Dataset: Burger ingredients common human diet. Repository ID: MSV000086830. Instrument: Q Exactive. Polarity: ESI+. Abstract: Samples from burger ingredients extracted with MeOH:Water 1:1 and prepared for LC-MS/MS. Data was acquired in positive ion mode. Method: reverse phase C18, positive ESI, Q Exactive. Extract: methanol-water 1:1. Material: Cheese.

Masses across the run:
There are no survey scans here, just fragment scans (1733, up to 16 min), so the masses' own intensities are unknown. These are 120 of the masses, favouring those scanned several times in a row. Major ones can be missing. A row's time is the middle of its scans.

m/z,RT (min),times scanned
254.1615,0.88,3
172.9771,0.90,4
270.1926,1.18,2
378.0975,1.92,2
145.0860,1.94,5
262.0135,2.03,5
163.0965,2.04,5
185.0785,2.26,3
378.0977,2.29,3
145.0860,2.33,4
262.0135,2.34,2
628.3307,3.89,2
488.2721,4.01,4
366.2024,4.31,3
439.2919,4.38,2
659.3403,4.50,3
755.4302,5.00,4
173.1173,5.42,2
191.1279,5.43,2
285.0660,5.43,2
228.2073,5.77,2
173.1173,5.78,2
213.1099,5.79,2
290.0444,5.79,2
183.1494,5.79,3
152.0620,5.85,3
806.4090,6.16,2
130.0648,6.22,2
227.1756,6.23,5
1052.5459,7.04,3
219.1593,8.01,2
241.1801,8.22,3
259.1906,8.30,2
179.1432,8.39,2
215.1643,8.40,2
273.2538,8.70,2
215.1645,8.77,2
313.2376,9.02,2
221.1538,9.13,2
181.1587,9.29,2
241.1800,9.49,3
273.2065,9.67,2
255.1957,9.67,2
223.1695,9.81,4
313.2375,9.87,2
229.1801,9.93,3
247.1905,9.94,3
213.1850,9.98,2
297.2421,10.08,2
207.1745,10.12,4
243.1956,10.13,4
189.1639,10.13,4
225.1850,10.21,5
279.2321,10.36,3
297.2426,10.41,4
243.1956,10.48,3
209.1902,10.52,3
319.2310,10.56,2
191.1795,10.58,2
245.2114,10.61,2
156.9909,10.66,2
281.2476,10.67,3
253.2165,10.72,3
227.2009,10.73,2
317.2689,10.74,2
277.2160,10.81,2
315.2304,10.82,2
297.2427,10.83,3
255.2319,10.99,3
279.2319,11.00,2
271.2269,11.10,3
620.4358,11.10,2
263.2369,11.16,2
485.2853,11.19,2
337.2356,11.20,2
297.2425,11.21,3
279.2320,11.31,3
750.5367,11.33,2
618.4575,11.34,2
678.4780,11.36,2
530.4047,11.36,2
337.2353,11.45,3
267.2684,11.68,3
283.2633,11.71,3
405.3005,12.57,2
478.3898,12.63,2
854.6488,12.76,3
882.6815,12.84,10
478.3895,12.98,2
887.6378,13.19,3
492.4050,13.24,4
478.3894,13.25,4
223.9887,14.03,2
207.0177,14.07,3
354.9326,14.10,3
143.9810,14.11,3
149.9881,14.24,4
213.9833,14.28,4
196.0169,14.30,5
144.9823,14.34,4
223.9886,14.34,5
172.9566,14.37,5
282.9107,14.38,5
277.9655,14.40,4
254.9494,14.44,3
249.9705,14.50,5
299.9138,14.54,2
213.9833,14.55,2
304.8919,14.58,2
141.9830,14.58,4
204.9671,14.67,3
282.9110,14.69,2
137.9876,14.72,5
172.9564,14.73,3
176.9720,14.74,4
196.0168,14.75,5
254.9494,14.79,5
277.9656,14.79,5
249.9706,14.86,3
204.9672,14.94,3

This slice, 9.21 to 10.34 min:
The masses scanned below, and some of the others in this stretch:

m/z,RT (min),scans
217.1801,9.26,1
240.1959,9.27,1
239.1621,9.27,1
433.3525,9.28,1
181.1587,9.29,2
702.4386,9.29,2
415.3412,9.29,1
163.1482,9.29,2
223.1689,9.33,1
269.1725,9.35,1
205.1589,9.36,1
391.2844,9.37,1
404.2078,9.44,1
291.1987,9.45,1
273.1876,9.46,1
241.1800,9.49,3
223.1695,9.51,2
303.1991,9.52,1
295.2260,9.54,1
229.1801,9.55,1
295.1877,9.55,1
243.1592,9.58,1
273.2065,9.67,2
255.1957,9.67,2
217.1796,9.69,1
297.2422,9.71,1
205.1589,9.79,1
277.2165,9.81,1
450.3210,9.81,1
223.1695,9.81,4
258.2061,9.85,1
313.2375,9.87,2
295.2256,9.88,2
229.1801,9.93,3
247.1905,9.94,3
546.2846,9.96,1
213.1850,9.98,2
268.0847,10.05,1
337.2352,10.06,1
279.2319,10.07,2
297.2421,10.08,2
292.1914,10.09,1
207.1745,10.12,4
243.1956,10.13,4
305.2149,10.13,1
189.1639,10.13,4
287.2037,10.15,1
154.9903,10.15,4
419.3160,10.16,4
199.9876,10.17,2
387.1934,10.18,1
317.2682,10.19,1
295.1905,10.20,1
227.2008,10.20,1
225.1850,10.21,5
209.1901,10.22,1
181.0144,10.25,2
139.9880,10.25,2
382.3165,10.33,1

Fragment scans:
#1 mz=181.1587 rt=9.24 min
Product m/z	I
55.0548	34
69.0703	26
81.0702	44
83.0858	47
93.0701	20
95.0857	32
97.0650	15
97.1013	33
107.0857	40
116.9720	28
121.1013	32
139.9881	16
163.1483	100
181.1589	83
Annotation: The ion is C12H21O+. Estimated probability 1.00.
Peak assignments:
m/z 55.0548 C4H7+
m/z 69.0703 C5H9+
m/z 81.0702 C6H9+
m/z 83.0858 C6H11+ loss of C6H10O
m/z 93.0701 C7H9+ loss of C5H12O
m/z 95.0857 C7H11+ loss of C5H10O
m/z 97.0650 C6H9O+ loss of C6H12
m/z 97.1013 C7H13+ loss of C5H8O
m/z 107.0857 C8H11+ loss of C4H10O
m/z 121.1013 C9H13+ loss of C3H8O
m/z 163.1483 C12H19+ loss of H2O
m/z 181.1589 C12H21O+ precursor

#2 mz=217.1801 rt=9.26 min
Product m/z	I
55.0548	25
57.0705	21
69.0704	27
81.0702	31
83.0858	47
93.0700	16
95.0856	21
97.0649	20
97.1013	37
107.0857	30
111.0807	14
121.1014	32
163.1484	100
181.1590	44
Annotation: Ion C12H25O3+, likely [M+H]+ of C12H24O3; structure open. Estimated probability 0.99.
Peak assignments:
m/z 55.0548 C4H7+
m/z 57.0705 C4H9+
m/z 69.0704 C5H9+
m/z 81.0702 C6H9+
m/z 83.0858 C6H11+
m/z 93.0700 C7H9+
m/z 95.0856 C7H11+
m/z 97.0649 C6H9O+
m/z 97.1013 C7H13+
m/z 107.0857 C8H11+
m/z 111.0807 C7H11O+
m/z 121.1014 C9H13+
m/z 163.1484 C12H19+ loss of 3 H2O
m/z 181.1590 C12H21O+ loss of 2 H2O

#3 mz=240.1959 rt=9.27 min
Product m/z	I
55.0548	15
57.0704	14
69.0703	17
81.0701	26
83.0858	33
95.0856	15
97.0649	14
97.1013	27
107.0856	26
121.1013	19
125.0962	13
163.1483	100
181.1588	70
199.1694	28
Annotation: Best ion formula, uncertain: C14H26NO2+. Estimated probability 0.67.
Peak assignments:
m/z 55.0548 C4H7+
m/z 57.0704 C4H9+
m/z 69.0703 C5H9+
m/z 81.0701 C6H9+
m/z 83.0858 C6H11+
m/z 95.0856 C7H11+
m/z 97.0649 C6H9O+
m/z 97.1013 C7H13+
m/z 107.0856 C8H11+
m/z 121.1013 C9H13+
m/z 125.0962 C8H13O+
m/z 163.1483 C12H19+ loss of C2H7NO2
m/z 181.1588 C12H21O+ loss of C2H5NO
m/z 199.1694 C12H23O2+ loss of C2H3N

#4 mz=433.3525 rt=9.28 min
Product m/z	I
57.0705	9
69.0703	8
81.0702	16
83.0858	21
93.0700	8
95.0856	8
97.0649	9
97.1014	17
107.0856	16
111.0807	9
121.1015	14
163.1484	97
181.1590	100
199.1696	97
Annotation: Appears at about the same time as scan 2, and the two masses fit one molecule, C12H24O3, as [M+H]+ there and [2M+H]+ here. That would make the ion C24H49O6+.
Peak assignments:
m/z 57.0705 C4H9+
m/z 69.0703 C5H9+
m/z 81.0702 C6H9+
m/z 83.0858 C6H11+
m/z 93.0700 C7H9+
m/z 95.0856 C7H11+
m/z 97.0649 C6H9O+
m/z 97.1014 C7H13+
m/z 107.0856 C8H11+
m/z 111.0807 C7H11O+
m/z 121.1015 C9H13+
m/z 163.1484 C12H19+
m/z 181.1590 C12H21O+
m/z 199.1696 C12H23O2+

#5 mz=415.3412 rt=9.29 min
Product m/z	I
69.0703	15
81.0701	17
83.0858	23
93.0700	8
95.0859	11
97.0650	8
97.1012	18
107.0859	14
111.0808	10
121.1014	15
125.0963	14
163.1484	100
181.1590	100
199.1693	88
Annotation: Ion C24H47O5+, likely [M+H]+ of C24H46O5; structure open. Estimated probability 0.94. Likely class: Fatty Acyls.
Peak assignments:
m/z 69.0703 C5H9+
m/z 81.0701 C6H9+
m/z 83.0858 C6H11+
m/z 93.0700 C7H9+
m/z 95.0859 C7H11+
m/z 97.0650 C6H9O+
m/z 97.1012 C7H13+
m/z 107.0859 C8H11+
m/z 111.0808 C7H11O+
m/z 121.1014 C9H13+
m/z 125.0963 C8H13O+
m/z 163.1484 C12H19+
m/z 181.1590 C12H21O+
m/z 199.1693 C12H23O2+
Structure candidates for C24H46O5 [M+H]+, most likely first:
3-(12-hydroxydodecanoyloxy)dodecanoic acid, CCCCCCCCCC(CC(=O)O)OC(=O)CCCCCCCCCCCO: 0.18
12-(12-hydroxydodecanoyloxy)dodecanoic acid, O=C(O)CCCCCCCCCCCOC(=O)CCCCCCCCCCCO: 0.03
other: 0.79

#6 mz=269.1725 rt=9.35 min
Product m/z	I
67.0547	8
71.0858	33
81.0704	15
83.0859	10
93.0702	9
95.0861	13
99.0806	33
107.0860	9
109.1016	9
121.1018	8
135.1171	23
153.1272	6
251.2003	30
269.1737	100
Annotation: Ion C13H26NaO4+, likely [M+Na]+ of C13H26O4; structure open. This ion alone may not settle the call. Estimated probability 0.91.
Peak assignments:
m/z 67.0547 C5H7+
m/z 71.0858 C5H11+
m/z 81.0704 C6H9+
m/z 83.0859 C6H11+
m/z 93.0702 C7H9+
m/z 95.0861 C7H11+
m/z 99.0806 C6H11O+
m/z 107.0860 C8H11+
m/z 109.1016 C8H13+
m/z 121.1018 C9H13+
m/z 135.1171 C10H15+
m/z 153.1272 C10H17O+
m/z 269.1737 C13H26NaO4+ precursor

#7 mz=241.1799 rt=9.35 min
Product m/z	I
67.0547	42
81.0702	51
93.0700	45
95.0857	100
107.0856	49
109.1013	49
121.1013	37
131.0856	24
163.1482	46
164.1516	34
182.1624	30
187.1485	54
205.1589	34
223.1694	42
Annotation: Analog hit: ilicic acid | C=C(C(=O)O)C1CCC2(C)CCCC(C)(O)C2C1 | [M+H]+ | delta -12.0000 | -C. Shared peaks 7, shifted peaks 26. So [M+H]+ of C14H24O3. Treat the relationship as a lead only.
Peak assignments:
m/z 67.0547 C5H7+
m/z 81.0702 C6H9+
m/z 93.0700 C7H9+
m/z 95.0857 C7H11+
m/z 107.0856 C8H11+
m/z 109.1013 C8H13+
m/z 121.1013 C9H13+
m/z 131.0856 C10H11+
m/z 163.1482 C12H19+ loss of C2H6O3
m/z 187.1485 C14H19+ loss of 3 H2O
m/z 205.1589 C14H21O+ loss of 2 H2O
m/z 223.1694 C14H23O2+ loss of H2O

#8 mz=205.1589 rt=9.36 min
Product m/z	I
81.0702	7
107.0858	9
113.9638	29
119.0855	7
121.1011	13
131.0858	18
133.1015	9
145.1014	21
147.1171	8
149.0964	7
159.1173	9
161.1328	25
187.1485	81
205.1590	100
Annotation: The ion is C14H21O+. Estimated probability 1.00.
Peak assignments:
m/z 81.0702 C6H9+
m/z 107.0858 C8H11+ loss of C6H10O
m/z 119.0855 C9H11+ loss of C5H10O
m/z 121.1011 C9H13+ loss of C5H8O
m/z 131.0858 C10H11+ loss of C4H10O
m/z 133.1015 C10H13+ loss of C4H8O
m/z 145.1014 C11H13+ loss of C3H8O
m/z 147.1171 C11H15+ loss of C3H6O
m/z 149.0964 C10H13O+ loss of C4H8
m/z 159.1173 C12H15+ loss of C2H6O
m/z 161.1328 C12H17+ loss of C2H4O
m/z 187.1485 C14H19+ loss of H2O
m/z 205.1590 C14H21O+ precursor

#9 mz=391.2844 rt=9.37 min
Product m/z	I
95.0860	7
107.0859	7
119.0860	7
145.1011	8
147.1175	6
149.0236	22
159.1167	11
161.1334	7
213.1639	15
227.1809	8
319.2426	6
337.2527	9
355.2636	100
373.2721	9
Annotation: Neutral formula C24H40O5 ([M+H-H2O]+); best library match cholic acid, SMILES C(CC(=O)O)C(C)C1CCC2C3C(O)CC4CC(O)CCC4(C)C3CC(O)C12C.
Peak assignments:
m/z 95.0860 C7H11+
m/z 107.0859 C8H11+
m/z 119.0860 C9H11+
m/z 145.1011 C11H13+
m/z 147.1175 C11H15+
m/z 149.0236 C8H5O3+
m/z 159.1167 C12H15+
m/z 161.1334 C12H17+
m/z 213.1639 C16H21+
m/z 319.2426 C24H31+
m/z 337.2527 C24H33O+ loss of 3 H2O
m/z 355.2636 C24H35O2+ loss of 2 H2O

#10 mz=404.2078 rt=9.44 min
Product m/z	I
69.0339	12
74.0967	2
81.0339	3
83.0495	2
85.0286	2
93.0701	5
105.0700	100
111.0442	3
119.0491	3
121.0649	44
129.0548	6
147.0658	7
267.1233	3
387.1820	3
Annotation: Ion C22H30NO6+, likely [M+NH4]+ of C22H26O6; structure open. Estimated probability 0.98.
Peak assignments:
m/z 69.0339 C4H5O+
m/z 93.0701 C7H9+
m/z 105.0700 C8H9+
m/z 121.0649 C8H9O+
m/z 129.0548 C6H9O3+
m/z 147.0658 C6H11O4+
Structure candidates for C22H26O6 [M+NH4]+, most likely first:
Cc1ccc(C2OC3COC(c4ccc(C)cc4)OC3C(C(O)CO)O2)cc1: 0.47
Cc1ccc(C2OCC(C(O)C(O)C3COC(c4ccc(C)cc4)O3)O2)cc1: 0.09
Cc1ccccc1C1OC2COC(c3ccccc3C)OC2C(C(O)CO)O1: 0.04
Cc1ccc(C2OCC(C3OC(c4ccc(C)cc4)OC3C(O)CO)O2)cc1: 0.03
other: 0.37

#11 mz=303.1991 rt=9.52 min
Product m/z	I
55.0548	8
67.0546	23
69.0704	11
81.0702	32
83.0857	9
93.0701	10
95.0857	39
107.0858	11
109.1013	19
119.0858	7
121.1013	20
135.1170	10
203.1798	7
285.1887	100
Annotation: Best ion formula, uncertain: C16H31O3S+. Estimated probability 0.56.
Peak assignments:
m/z 55.0548 C4H7+
m/z 67.0546 C5H7+
m/z 69.0704 C5H9+
m/z 81.0702 C6H9+
m/z 83.0857 C6H11+
m/z 93.0701 C7H9+
m/z 95.0857 C7H11+
m/z 107.0858 C8H11+
m/z 109.1013 C8H13+
m/z 119.0858 C9H11+
m/z 121.1013 C9H13+
m/z 135.1170 C10H15+
m/z 203.1798 C15H23+
m/z 285.1887 C16H29O2S+ loss of H2O

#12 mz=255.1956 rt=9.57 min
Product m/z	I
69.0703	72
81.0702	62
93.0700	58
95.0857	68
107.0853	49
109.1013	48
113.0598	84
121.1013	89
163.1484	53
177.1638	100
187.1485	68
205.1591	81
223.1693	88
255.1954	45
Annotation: The ion is C15H27O3+. Estimated probability 1.00.
Peak assignments:
m/z 69.0703 C5H9+
m/z 81.0702 C6H9+
m/z 93.0700 C7H9+
m/z 95.0857 C7H11+
m/z 107.0853 C8H11+
m/z 109.1013 C8H13+
m/z 113.0598 C6H9O2+
m/z 121.1013 C9H13+
m/z 163.1484 C12H19+ loss of C3H8O3
m/z 177.1638 C13H21+ loss of C2H6O3
m/z 187.1485 C14H19+
m/z 205.1591 C14H21O+
m/z 223.1693 C14H23O2+ loss of CH4O
m/z 255.1954 C15H27O3+ precursor

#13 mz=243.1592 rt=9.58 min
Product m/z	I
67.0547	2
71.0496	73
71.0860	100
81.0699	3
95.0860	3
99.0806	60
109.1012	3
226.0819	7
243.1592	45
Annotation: The ion is C13H23O4+. Estimated probability 1.00.
Peak assignments:
m/z 71.0496 C4H7O+
m/z 71.0860 C5H11+
m/z 99.0806 C6H11O+
m/z 243.1592 C13H23O4+ precursor
Structure candidates for C13H24O5 [M+H-H2O]+, most likely first:
(3-butanoyloxy-2-hydroxypropyl) hexanoate, CCCCCC(=O)OCC(O)COC(=O)CCC: 0.13
(1-butanoyloxy-3-hydroxypropan-2-yl) hexanoate, CCCCCC(=O)OC(CO)COC(=O)CCC (in silico): 0.04
other: 0.83

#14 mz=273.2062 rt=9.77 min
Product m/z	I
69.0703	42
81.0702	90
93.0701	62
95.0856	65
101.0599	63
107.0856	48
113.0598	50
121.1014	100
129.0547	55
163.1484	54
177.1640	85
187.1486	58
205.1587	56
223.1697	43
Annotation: The ion is C15H29O4+. This ion alone may not settle the call. Estimated probability 0.98.
Peak assignments:
m/z 69.0703 C5H9+
m/z 81.0702 C6H9+
m/z 93.0701 C7H9+
m/z 95.0856 C7H11+
m/z 101.0599 C5H9O2+
m/z 107.0856 C8H11+
m/z 113.0598 C6H9O2+
m/z 121.1014 C9H13+
m/z 129.0547 C6H9O3+
m/z 163.1484 C12H19+
m/z 177.1640 C13H21+
m/z 187.1486 C14H19+
m/z 205.1587 C14H21O+
m/z 223.1697 C14H23O2+

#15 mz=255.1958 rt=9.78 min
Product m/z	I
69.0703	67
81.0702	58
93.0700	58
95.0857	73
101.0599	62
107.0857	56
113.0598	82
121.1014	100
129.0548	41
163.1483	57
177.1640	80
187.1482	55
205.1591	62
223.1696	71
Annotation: The ion is C15H27O3+. Estimated probability 1.00.
Peak assignments:
m/z 69.0703 C5H9+
m/z 81.0702 C6H9+
m/z 93.0700 C7H9+
m/z 95.0857 C7H11+
m/z 101.0599 C5H9O2+
m/z 107.0857 C8H11+
m/z 113.0598 C6H9O2+
m/z 121.1014 C9H13+
m/z 129.0548 C6H9O3+
m/z 163.1483 C12H19+ loss of C3H8O3
m/z 177.1640 C13H21+ loss of C2H6O3
m/z 187.1482 C14H19+
m/z 205.1591 C14H21O+
m/z 223.1696 C14H23O2+ loss of CH4O

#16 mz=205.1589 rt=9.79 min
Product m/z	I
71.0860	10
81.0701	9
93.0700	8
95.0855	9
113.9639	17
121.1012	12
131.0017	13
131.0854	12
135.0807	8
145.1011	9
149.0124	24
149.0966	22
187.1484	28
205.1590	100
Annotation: The ion is C14H21O+. Estimated probability 1.00.
Peak assignments:
m/z 71.0860 C5H11+
m/z 81.0701 C6H9+
m/z 93.0700 C7H9+
m/z 95.0855 C7H11+
m/z 121.1012 C9H13+ loss of C5H8O
m/z 131.0854 C10H11+ loss of C4H10O
m/z 135.0807 C9H11O+ loss of C5H10
m/z 145.1011 C11H13+ loss of C3H8O
m/z 149.0966 C10H13O+ loss of C4H8
m/z 187.1484 C14H19+ loss of H2O
m/z 205.1590 C14H21O+ precursor

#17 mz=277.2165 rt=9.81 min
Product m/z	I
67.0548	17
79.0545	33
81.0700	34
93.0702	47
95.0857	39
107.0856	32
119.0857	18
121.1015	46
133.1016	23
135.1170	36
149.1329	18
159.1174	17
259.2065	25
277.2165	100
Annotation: The ion is C18H29O2+. Estimated probability 1.00.
Peak assignments:
m/z 67.0548 C5H7+
m/z 79.0545 C6H7+
m/z 81.0700 C6H9+
m/z 93.0702 C7H9+
m/z 95.0857 C7H11+
m/z 107.0856 C8H11+
m/z 119.0857 C9H11+
m/z 121.1015 C9H13+
m/z 133.1016 C10H13+
m/z 135.1170 C10H15+
m/z 149.1329 C11H17+
m/z 159.1174 C12H15+
m/z 259.2065 C18H27O+ loss of H2O
m/z 277.2165 C18H29O2+ precursor

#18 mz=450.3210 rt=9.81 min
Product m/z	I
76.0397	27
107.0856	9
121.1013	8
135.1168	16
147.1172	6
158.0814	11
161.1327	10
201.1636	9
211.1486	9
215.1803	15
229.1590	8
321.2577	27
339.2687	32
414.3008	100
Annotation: Glycoursodeoxycholic acid, CC(CCC(=O)NCC(=O)O)C1CCC2C3C(O)CC4CC(O)CCC4(C)C3CCC12C or a close isomer (C26H43NO5, [M+H]+). Estimated probability 0.98. Likely class: Steroids and steroid derivatives.
Peak assignments:
m/z 76.0397 C2H6NO2+
m/z 107.0856 C8H11+
m/z 121.1013 C9H13+
m/z 135.1168 C10H15+
m/z 147.1172 C11H15+
m/z 158.0814 C7H12NO3+
m/z 161.1327 C12H17+
m/z 201.1636 C15H21+
m/z 211.1486 C16H19+
m/z 215.1803 C16H23+
m/z 229.1590 C16H21O+
m/z 321.2577 C24H33+
m/z 339.2687 C24H35O+
m/z 414.3008 C26H40NO3+ loss of 2 H2O

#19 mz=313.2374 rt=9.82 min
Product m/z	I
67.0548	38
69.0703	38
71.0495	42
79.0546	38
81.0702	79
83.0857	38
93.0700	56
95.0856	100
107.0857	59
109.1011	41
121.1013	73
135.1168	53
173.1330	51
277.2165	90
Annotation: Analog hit: FA 18:2;O | [M+H]+ | delta +15.9949 | +O. (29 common, 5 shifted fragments) Likely C18H32O4, observed as [M+H]+. Reads as an extra oxygen (hydroxylated or oxidized form). Treat the relationship as a lead only.
Peak assignments:
m/z 67.0548 C5H7+
m/z 69.0703 C5H9+
m/z 71.0495 C4H7O+
m/z 79.0546 C6H7+
m/z 81.0702 C6H9+
m/z 83.0857 C6H11+
m/z 93.0700 C7H9+
m/z 95.0856 C7H11+
m/z 107.0857 C8H11+
m/z 109.1011 C8H13+
m/z 121.1013 C9H13+
m/z 135.1168 C10H15+
m/z 277.2165 C18H29O2+ loss of 2 H2O

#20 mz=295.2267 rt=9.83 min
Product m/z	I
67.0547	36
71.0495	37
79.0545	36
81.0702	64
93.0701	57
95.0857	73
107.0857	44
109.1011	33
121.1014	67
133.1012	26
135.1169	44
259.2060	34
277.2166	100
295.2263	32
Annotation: The ion is C18H31O3+. Estimated probability 1.00.
Peak assignments:
m/z 67.0547 C5H7+
m/z 71.0495 C4H7O+
m/z 79.0545 C6H7+
m/z 81.0702 C6H9+
m/z 93.0701 C7H9+
m/z 95.0857 C7H11+
m/z 107.0857 C8H11+
m/z 109.1011 C8H13+
m/z 121.1014 C9H13+
m/z 133.1012 C10H13+
m/z 135.1169 C10H15+
m/z 259.2060 C18H27O+ loss of 2 H2O
m/z 277.2166 C18H29O2+ loss of H2O
m/z 295.2263 C18H31O3+ precursor

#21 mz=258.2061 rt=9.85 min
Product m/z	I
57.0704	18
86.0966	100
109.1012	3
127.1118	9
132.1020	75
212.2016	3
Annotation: Level 2: Leu-C8:0 | C14H27NO3 | [M+H]+ | CCCCCCCC(=O)NC(CC(C)C)C(=O)O A positional isomer or stereoisomer could give the same spectrum.
Peak assignments:
m/z 57.0704 C4H9+
m/z 86.0966 C5H12N+
m/z 109.1012 C8H13+
m/z 127.1118 C8H15O+
m/z 132.1020 C6H14NO2+
m/z 212.2016 C13H26NO+ loss of CH2O2

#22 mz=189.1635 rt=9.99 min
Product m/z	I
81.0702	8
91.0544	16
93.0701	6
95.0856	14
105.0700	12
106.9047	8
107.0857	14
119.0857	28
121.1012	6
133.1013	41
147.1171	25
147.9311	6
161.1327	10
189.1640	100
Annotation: The ion is C14H21+. Estimated probability 1.00.
Peak assignments:
m/z 81.0702 C6H9+
m/z 91.0544 C7H7+ loss of C7H14
m/z 93.0701 C7H9+ loss of C7H12
m/z 95.0856 C7H11+ loss of C7H10
m/z 105.0700 C8H9+ loss of C6H12
m/z 107.0857 C8H11+ loss of C6H10
m/z 119.0857 C9H11+ loss of C5H10
m/z 121.1012 C9H13+ loss of C5H8
m/z 133.1013 C10H13+ loss of C4H8
m/z 147.1171 C11H15+ loss of C3H6
m/z 161.1327 C12H17+ loss of C2H4
m/z 189.1640 C14H21+ precursor
Structure candidates for C14H22O [M+H-H2O]+, most likely first:
C=C(C)C1CCC2(C)CCC(O)C=C2C1: 0.07
CC1(O)CCC2C=CCC3C(C21)C3(C)C (in silico): 0.03
CC1=CC2(C=CC(C)O2)C(C(C)C)CC1: 0.03
other: 0.87

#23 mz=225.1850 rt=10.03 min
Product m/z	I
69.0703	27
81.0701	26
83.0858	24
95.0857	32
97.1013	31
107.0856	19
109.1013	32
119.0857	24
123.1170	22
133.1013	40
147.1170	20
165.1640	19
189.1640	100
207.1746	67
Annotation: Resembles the [M+H-H2O]+ spectrum of 12-Hydroxy lauric acid (O=C(O)CCCCCCCCCCCO, m/z 199.1693); the precursor differs by +C2H2. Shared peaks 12, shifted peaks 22. That gives C14H25O2+. Reads as C2H2 more (two carbons and a double bond). The link is tentative.
Peak assignments:
m/z 69.0703 C5H9+
m/z 81.0701 C6H9+
m/z 83.0858 C6H11+
m/z 95.0857 C7H11+
m/z 97.1013 C7H13+
m/z 107.0856 C8H11+
m/z 109.1013 C8H13+
m/z 119.0857 C9H11+
m/z 123.1170 C9H15+
m/z 147.1170 C11H15+
m/z 165.1640 C12H21+ loss of C2H4O2
m/z 189.1640 C14H21+ loss of 2 H2O
m/z 207.1746 C14H23O+ loss of H2O

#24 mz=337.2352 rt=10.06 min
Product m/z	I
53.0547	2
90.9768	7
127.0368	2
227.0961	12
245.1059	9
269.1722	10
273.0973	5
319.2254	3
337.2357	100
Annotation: The ion is C18H34NaO4+. This ion alone may not settle the call.

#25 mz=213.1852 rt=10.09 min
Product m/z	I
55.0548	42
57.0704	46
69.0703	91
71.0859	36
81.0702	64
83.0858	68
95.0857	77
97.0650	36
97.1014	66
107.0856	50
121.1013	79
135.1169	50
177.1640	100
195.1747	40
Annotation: The ion is C13H25O2+. Estimated probability 1.00.
Peak assignments:
m/z 55.0548 C4H7+
m/z 57.0704 C4H9+
m/z 69.0703 C5H9+
m/z 71.0859 C5H11+
m/z 81.0702 C6H9+
m/z 83.0858 C6H11+
m/z 95.0857 C7H11+
m/z 97.0650 C6H9O+
m/z 97.1014 C7H13+
m/z 107.0856 C8H11+
m/z 135.1169 C10H15+
m/z 177.1640 C13H21+ loss of 2 H2O
m/z 195.1747 C13H23O+ loss of H2O
Structure candidates, most likely first:
13-Hydroxytridecanoic acid, O=C(O)CCCCCCCCCCCCO as [M+H-H2O]+: 0.04
delta-Tridecalactone, CCCCCCCCC1CCCC(=O)O1 as [M+H]+: 0.04
8-hydroxytridecanoic acid, CCCCCC(O)CCCCCCC(=O)O as [M+H-H2O]+: 0.03
other: 0.89

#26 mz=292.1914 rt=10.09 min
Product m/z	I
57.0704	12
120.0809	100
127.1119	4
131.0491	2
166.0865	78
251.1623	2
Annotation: [M+H]+, C17H25NO3, CCCCCCCC(=O)NC(Cc1ccccc1)C(=O)O, Phe-C8:0 [level 2].
Peak assignments:
m/z 57.0704 C4H9+
m/z 120.0809 C8H10N+ phenylalanine immonium
m/z 127.1119 C8H15O+
m/z 131.0491 C9H7O+
m/z 166.0865 C9H12NO2+

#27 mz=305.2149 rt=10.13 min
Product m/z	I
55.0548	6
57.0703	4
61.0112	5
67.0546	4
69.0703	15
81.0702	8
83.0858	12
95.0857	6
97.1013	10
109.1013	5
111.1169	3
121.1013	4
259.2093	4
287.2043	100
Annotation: Ion C16H33O3S+, likely [M+H]+ of C16H32O3S; structure open. Estimated probability 0.96.
Peak assignments:
m/z 55.0548 C4H7+
m/z 57.0703 C4H9+
m/z 61.0112 C2H5S+
m/z 67.0546 C5H7+
m/z 69.0703 C5H9+
m/z 81.0702 C6H9+
m/z 83.0858 C6H11+
m/z 95.0857 C7H11+
m/z 97.1013 C7H13+
m/z 109.1013 C8H13+
m/z 287.2043 C16H31O2S+ loss of H2O

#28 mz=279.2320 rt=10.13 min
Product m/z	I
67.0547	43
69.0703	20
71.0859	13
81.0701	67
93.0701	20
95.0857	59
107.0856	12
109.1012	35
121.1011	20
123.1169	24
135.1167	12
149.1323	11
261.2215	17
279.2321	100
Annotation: The ion is C18H31O2+. Estimated probability 1.00. Likely class: Fatty Acyls.
Peak assignments:
m/z 67.0547 C5H7+
m/z 69.0703 C5H9+
m/z 71.0859 C5H11+
m/z 81.0701 C6H9+
m/z 93.0701 C7H9+
m/z 95.0857 C7H11+
m/z 107.0856 C8H11+
m/z 109.1012 C8H13+
m/z 121.1011 C9H13+
m/z 123.1169 C9H15+
m/z 135.1167 C10H15+
m/z 149.1323 C11H17+
m/z 261.2215 C18H29O+ loss of H2O
m/z 279.2321 C18H31O2+ precursor

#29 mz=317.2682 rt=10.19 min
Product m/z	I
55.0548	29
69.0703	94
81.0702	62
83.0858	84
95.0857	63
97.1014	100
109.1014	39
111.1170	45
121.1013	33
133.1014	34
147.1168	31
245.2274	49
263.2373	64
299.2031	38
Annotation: [M+H]+ of C18H36O4; probably 9,10-Dihydroxystearic acid, CCCCCCCCC(O)C(O)CCCCCCCC(=O)O or a near isomer. Estimated probability 0.83.
Peak assignments:
m/z 55.0548 C4H7+
m/z 69.0703 C5H9+
m/z 81.0702 C6H9+
m/z 83.0858 C6H11+
m/z 95.0857 C7H11+
m/z 97.1014 C7H13+
m/z 109.1014 C8H13+
m/z 111.1170 C8H15+
m/z 121.1013 C9H13+
m/z 133.1014 C10H13+
m/z 147.1168 C11H15+
m/z 245.2274 C18H29+
m/z 263.2373 C18H31O+ loss of 3 H2O

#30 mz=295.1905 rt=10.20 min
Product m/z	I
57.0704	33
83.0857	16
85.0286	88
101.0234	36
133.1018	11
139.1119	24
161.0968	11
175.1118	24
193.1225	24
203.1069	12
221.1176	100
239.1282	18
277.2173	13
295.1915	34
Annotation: The ion is C17H27O4+. Estimated probability 1.00.
Peak assignments:
m/z 57.0704 C4H9+
m/z 83.0857 C6H11+
m/z 85.0286 C4H5O2+
m/z 101.0234 C4H5O3+
m/z 133.1018 C10H13+
m/z 139.1119 C9H15O+
m/z 161.0968 C11H13O+
m/z 175.1118 C12H15O+
m/z 193.1225 C12H17O2+
m/z 221.1176 C13H17O3+ loss of C4H10O
m/z 239.1282 C13H19O4+ loss of C4H8
m/z 295.1915 C17H27O4+ precursor

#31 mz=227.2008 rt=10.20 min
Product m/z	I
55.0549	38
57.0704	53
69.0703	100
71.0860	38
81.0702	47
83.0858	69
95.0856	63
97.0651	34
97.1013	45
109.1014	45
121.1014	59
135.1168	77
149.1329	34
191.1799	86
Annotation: The ion is C14H27O2+. Estimated probability 1.00.
Peak assignments:
m/z 55.0549 C4H7+
m/z 57.0704 C4H9+
m/z 69.0703 C5H9+
m/z 71.0860 C5H11+
m/z 81.0702 C6H9+
m/z 83.0858 C6H11+
m/z 95.0856 C7H11+
m/z 97.0651 C6H9O+
m/z 97.1013 C7H13+
m/z 109.1014 C8H13+
m/z 121.1014 C9H13+
m/z 149.1329 C11H17+
m/z 191.1799 C14H23+ loss of 2 H2O

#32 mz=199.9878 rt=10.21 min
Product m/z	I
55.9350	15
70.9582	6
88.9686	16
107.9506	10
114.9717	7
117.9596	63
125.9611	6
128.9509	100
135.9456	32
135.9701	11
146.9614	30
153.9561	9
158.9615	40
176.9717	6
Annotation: Reads as inorganic or metal-containing ion. Estimated probability 0.80.

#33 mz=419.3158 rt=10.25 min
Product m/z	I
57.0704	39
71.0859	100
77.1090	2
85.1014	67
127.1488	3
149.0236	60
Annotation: Best formula C26H42O4 as [M+H]+; not identified further.
Peak assignments:
m/z 57.0704 C4H9+
m/z 71.0859 C5H11+
m/z 85.1014 C6H13+
m/z 149.0236 C8H5O3+

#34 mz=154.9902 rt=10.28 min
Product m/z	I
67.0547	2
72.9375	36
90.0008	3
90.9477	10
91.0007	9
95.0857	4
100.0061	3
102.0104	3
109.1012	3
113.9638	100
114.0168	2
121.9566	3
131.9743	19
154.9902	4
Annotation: Reads as inorganic or metal-containing ion. Estimated probability 0.80.

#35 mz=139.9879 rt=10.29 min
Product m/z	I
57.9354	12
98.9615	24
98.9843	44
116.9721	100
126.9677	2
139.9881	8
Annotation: Reads as inorganic or metal-containing ion. Estimated probability 0.80.

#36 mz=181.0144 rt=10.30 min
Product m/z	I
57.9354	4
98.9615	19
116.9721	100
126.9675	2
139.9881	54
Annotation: Reads as inorganic or metal-containing ion. Estimated probability 0.80.

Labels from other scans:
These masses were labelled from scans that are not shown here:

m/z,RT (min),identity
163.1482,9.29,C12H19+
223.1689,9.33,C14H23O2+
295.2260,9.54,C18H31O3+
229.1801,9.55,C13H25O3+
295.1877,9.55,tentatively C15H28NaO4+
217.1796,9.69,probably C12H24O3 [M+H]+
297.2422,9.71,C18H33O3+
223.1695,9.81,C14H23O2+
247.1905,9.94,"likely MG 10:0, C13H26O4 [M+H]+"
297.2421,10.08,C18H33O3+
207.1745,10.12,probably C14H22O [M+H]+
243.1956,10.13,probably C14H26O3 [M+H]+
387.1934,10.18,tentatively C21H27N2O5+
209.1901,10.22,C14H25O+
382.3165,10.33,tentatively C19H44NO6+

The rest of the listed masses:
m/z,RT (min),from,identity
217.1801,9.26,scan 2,probably C12H24O3 [M+H]+
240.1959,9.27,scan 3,tentatively C14H26NO2+
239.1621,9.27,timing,probably [M+Na]+ of the molecule that gives 217.1801 (C12H24O3)
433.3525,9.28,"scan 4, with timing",probably [2M+H]+ of the molecule that gives 217.1801 (C12H24O3)
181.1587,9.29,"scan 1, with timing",probably [M+H-2H2O]+ of the molecule that gives 217.1801 (C12H24O3)
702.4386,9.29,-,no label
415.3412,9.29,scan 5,probably C24H46O5 [M+H]+
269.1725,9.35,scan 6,probably C13H26O4 [M+Na]+
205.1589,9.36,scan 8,C14H21O+
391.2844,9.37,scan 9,"putatively cholic acid, C24H40O5 [M+H-H2O]+"
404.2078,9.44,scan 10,probably C22H26O6 [M+NH4]+
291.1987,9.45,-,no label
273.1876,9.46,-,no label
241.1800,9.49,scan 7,probably C14H24O3 [M+H]+
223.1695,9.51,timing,probably [M+H-H2O]+ of the molecule that gives 241.1800 (C14H24O3)
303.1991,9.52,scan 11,tentatively C16H31O3S+
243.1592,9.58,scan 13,C13H23O4+
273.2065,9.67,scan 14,probably C15H29O4+
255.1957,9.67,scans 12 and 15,C15H27O3+
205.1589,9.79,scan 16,C14H21O+
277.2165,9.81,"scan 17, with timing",probably [M+H-2H2O]+ of the molecule that gives 313.2375 (C18H32O4)
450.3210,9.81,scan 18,"Glycoursodeoxycholic acid or an isomer, C26H43NO5 [M+H]+"
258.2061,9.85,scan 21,"putatively Leu-C8:0 or an isomer, C14H27NO3 [M+H]+"
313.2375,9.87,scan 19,probably C18H32O4 [M+H]+
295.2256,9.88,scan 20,C18H31O3+
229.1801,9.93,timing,probably [M+H-H2O]+ of the molecule that gives 247.1905 (likely MG 10:0)
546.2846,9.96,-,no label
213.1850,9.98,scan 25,C13H25O2+
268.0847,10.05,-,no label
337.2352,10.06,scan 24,probably C18H34NaO4+
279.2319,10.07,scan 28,C18H31O2+
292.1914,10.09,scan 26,"putatively Phe-C8:0, C17H25NO3 [M+H]+"
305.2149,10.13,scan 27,probably C16H32O3S [M+H]+
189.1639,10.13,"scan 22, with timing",probably [M+H-H2O]+ of the molecule that gives 207.1745 (C14H22O)
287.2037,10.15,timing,probably [M+H-H2O]+ of the molecule that gives 305.2149 (C16H32O3S)
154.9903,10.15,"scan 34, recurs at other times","probably an inorganic or metal-containing ion (perhaps background, or a peak's tail)"
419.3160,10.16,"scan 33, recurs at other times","probably C26H42O4 [M+H]+ (perhaps background, or a peak's tail)"
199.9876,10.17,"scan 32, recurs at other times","probably an inorganic or metal-containing ion (perhaps background, or a peak's tail)"
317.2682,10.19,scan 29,"likely 9,10-Dihydroxystearic acid or an isomer, C18H36O4 [M+H]+"
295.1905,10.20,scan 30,C17H27O4+
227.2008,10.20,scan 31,C14H27O2+
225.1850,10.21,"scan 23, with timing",probably [M+H-H2O]+ of the molecule that gives 243.1956 (C14H26O3)
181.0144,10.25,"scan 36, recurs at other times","probably an inorganic or metal-containing ion (perhaps background, or a peak's tail)"
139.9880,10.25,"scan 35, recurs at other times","probably an inorganic or metal-containing ion (perhaps background, or a peak's tail)"

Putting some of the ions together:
- At 9.26 min, 4 masses probably come from one molecule, C12H24O3: 217.1801 [M+H]+, 239.1621 [M+Na]+, 181.1587 [M+H-2H2O]+ and 433.3525 [2M+H]+.
- At 9.49 min, 2 masses probably come from one molecule, C14H24O3: 241.1800 [M+H]+ and 223.1695 [M+H-H2O]+.
- At 9.87 min, 2 masses probably come from one molecule, C18H32O4: 313.2375 [M+H]+ and 277.2165 [M+H-2H2O]+.
- At 9.94 min, 2 masses probably come from one molecule, likely MG 10:0 (C13H26O4): 247.1905 [M+H]+ and 229.1801 [M+H-H2O]+.
- At 10.12 min, 2 masses probably come from one molecule, C14H22O: 207.1745 [M+H]+ and 189.1639 [M+H-H2O]+.
- At 10.13 min, 2 masses probably come from one molecule, C14H26O3: 243.1956 [M+H]+ and 225.1850 [M+H-H2O]+.
- At 10.13 min, 2 masses probably come from one molecule, C16H32O3S: 305.2149 [M+H]+ and 287.2037 [M+H-H2O]+.